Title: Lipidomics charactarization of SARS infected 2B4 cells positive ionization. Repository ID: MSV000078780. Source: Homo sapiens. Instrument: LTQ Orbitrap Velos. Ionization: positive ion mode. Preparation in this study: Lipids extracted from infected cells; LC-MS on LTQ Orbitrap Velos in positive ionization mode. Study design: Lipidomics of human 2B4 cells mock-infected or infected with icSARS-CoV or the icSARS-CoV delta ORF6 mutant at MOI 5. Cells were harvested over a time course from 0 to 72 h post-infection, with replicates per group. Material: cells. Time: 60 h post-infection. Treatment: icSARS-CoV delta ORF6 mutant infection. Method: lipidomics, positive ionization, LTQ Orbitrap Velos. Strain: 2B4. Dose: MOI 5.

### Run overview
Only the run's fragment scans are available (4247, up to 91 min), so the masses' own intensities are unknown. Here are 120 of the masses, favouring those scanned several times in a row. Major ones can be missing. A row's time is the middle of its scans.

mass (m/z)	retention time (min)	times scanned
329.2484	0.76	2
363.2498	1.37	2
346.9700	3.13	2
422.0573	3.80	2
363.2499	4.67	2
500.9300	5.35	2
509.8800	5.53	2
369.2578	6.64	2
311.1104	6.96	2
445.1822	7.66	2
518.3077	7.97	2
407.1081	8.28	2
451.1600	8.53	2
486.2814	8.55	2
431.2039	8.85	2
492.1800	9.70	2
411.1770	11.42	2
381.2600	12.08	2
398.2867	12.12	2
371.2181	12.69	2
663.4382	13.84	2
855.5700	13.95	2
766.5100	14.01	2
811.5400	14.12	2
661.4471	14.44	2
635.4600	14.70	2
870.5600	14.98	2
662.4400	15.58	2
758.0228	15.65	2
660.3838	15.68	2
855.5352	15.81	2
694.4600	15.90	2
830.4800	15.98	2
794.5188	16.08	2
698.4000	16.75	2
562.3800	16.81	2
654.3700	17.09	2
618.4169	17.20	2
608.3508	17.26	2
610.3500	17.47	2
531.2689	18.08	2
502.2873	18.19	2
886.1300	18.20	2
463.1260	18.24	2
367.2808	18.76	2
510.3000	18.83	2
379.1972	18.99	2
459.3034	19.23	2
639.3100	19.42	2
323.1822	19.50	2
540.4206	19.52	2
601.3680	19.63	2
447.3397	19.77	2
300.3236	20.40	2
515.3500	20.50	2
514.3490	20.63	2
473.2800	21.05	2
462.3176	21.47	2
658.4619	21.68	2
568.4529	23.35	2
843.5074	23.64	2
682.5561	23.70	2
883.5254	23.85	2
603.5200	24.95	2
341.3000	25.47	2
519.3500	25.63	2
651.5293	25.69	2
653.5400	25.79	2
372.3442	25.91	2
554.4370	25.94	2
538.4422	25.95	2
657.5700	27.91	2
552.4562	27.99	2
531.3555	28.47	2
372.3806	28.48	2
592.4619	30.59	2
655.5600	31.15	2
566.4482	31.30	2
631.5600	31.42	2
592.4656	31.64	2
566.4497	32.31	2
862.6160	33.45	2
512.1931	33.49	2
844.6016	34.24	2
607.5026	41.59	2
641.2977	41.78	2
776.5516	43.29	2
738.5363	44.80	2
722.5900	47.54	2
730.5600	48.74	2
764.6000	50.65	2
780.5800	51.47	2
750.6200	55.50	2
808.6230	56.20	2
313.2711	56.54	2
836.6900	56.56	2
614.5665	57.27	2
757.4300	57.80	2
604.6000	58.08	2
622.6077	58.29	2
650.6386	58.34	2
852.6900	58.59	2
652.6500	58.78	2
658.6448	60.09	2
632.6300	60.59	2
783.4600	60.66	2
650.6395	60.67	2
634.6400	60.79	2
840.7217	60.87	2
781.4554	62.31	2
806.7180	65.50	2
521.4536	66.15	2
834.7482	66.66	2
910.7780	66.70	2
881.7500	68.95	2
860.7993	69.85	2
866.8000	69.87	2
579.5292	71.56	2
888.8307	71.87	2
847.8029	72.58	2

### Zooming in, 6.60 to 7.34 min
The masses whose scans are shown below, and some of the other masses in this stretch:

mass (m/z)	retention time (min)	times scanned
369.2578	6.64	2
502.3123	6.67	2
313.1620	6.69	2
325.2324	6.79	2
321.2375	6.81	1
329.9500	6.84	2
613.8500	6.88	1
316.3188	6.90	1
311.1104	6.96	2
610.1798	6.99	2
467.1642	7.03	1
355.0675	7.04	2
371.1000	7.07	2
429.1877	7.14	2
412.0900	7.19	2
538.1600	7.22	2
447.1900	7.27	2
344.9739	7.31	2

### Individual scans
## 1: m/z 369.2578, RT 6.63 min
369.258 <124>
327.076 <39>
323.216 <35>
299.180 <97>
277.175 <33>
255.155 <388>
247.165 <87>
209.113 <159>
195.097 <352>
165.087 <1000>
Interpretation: Formula: undetermined. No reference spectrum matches.

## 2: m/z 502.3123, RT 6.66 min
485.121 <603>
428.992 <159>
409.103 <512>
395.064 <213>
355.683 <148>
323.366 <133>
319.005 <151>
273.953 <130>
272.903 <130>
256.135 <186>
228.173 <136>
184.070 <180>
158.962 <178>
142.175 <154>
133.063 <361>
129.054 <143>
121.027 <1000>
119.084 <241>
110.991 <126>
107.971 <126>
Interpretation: Fragments with one fitting formula: 129.054 C6H9O3+, 119.084 C9H11+. Formula: undetermined. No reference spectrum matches.

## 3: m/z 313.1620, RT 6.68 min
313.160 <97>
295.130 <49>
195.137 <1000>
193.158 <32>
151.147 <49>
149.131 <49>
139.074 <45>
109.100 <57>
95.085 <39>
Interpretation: Ion formula probably C16H25O6+. Estimated probability 0.69.

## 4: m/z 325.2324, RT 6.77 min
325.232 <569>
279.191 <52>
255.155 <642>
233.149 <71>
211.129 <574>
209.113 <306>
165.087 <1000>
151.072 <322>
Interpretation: Candidate ion formulas, none certain: C17H34NaO4+, score 0.19. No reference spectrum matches.

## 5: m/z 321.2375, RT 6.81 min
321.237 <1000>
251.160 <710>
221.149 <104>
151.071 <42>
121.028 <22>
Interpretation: Ion formula probably C18H34NaO3+. This scan alone may not settle the call. Estimated probability 0.81.

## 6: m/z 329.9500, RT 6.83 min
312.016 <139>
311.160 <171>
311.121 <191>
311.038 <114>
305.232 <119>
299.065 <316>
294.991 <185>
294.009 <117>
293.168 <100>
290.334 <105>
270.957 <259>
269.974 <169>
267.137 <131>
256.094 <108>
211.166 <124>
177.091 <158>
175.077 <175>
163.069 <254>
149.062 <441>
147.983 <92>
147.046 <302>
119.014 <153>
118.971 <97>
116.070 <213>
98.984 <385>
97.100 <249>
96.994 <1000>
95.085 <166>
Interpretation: Fragments with one fitting formula: 116.070 C5H10NO2+, 97.100 C7H13+, 95.085 C7H11+. Formula: undetermined. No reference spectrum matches.

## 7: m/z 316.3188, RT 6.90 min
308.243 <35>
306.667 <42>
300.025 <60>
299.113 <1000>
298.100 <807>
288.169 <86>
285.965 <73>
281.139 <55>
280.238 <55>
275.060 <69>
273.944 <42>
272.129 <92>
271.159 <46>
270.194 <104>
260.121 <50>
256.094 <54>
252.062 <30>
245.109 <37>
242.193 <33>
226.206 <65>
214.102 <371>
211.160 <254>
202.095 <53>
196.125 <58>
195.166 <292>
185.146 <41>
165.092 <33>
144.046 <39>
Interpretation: Ion formula probably C19H42NO2+. Much of the strong signal is not assigned to this ion.

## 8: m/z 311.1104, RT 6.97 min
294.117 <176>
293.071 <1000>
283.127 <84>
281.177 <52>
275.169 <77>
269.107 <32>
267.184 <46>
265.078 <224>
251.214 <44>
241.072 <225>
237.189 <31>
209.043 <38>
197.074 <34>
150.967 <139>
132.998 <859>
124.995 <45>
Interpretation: Ion formula probably C16H15N4O3+. This scan alone may not settle the call. Much of the strong signal is not assigned to this ion.

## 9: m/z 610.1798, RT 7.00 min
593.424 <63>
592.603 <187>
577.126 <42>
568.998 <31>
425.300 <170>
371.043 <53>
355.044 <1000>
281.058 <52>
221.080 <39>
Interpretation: Likely siloxane background ion. This scan alone may not settle the call. Estimated probability 0.93.

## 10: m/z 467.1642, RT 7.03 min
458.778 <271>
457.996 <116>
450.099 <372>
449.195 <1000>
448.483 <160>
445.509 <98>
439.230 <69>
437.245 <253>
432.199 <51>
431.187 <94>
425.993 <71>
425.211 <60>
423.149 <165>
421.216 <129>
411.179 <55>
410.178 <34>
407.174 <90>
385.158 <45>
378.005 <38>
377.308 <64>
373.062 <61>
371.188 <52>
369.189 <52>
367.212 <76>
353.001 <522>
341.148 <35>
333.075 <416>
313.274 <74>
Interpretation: Ion formula probably C24H28NaO8+. Much of the strong signal is not assigned to this ion.

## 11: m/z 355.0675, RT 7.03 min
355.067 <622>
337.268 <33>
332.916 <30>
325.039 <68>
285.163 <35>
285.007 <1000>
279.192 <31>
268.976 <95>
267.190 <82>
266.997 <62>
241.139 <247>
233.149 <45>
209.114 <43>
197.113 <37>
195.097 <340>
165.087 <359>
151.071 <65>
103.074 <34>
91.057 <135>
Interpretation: Likely siloxane background ion. Estimated probability 0.95.

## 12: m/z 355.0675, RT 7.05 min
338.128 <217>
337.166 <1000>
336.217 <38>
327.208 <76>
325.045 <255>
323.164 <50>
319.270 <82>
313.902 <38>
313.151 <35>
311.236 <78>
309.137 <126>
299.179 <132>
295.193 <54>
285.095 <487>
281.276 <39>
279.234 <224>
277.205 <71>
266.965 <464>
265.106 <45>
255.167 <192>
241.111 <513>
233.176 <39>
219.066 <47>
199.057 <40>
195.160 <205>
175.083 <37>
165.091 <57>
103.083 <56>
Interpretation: Likely siloxane background ion. This scan alone may not settle the call. Estimated probability 0.93.

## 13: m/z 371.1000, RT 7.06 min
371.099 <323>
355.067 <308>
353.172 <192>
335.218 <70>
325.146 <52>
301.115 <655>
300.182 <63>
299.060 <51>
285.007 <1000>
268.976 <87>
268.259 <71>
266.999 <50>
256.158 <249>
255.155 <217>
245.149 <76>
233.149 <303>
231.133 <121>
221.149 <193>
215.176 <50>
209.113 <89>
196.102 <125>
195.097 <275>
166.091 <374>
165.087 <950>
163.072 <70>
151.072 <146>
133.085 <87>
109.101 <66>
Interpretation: Fragments with one fitting formula: 133.085 C6H13O3+, 109.101 C8H13+. Formula: undetermined. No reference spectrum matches.

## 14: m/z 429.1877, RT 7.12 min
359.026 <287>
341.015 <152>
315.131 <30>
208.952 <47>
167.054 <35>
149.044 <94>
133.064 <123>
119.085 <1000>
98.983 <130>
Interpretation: Likely metal adduct ion. Estimated probability 0.97.

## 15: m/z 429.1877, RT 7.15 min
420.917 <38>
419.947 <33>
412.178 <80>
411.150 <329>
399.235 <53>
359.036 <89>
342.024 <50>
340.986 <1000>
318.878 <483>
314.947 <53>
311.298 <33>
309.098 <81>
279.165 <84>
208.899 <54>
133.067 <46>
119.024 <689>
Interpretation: Likely metal adduct ion. This scan alone may not settle the call. Estimated probability 0.95.

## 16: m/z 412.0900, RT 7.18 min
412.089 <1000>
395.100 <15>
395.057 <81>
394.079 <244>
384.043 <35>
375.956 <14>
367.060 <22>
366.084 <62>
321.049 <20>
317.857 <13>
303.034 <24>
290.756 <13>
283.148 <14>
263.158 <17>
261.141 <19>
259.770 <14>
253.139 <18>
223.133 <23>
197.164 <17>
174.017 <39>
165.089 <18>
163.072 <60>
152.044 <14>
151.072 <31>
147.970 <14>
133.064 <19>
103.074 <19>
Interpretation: Neutral losses: H2O to 394.079, CH2O2 to 366.084. Fragments with one fitting formula: 152.044 C6H6N3O2+. Formula: undetermined. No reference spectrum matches.

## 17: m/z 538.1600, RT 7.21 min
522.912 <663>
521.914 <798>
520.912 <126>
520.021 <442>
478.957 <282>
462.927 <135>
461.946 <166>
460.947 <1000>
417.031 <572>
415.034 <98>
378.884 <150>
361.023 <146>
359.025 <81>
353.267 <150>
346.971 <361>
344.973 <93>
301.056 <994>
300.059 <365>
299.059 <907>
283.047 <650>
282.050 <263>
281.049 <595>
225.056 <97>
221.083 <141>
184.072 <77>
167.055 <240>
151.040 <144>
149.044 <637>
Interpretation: Formula: undetermined. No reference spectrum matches.

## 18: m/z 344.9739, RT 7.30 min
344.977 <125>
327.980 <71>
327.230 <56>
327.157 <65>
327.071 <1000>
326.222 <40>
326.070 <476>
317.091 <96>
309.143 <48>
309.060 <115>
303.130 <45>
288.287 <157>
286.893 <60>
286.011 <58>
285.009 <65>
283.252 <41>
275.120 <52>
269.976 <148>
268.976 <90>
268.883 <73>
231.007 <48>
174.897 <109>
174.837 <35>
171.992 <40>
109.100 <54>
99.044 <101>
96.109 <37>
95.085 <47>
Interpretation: Fragments with one fitting formula: 109.100 C8H13+, 99.044 C5H7O2+. Formula: undetermined. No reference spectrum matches.

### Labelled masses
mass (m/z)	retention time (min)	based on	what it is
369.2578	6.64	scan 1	no label
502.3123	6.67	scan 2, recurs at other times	no label (perhaps background, or a peak's tail)
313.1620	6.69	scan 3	tentatively C16H25O6+
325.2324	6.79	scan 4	no label
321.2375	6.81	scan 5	tentatively C18H34NaO3+
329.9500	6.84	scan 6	no label
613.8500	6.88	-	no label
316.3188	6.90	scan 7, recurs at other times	tentatively C19H42NO2+ (the spectrum may be mixed) (perhaps background, or a peak's tail)
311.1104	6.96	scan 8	tentatively C16H15N4O3+ (the spectrum may be mixed)
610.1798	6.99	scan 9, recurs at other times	probably a siloxane background ion (perhaps background, or a peak's tail)
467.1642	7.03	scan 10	tentatively C24H28NaO8+ (the spectrum may be mixed)
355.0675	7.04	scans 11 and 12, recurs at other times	probably a siloxane background ion (perhaps background, or a peak's tail)
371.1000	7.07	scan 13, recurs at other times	no label (perhaps background, or a peak's tail)
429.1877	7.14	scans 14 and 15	probably a metal adduct ion
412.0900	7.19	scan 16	no label
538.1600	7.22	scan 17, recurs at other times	no label (perhaps background, or a peak's tail)
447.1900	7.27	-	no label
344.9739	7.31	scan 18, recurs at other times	no label (perhaps background, or a peak's tail)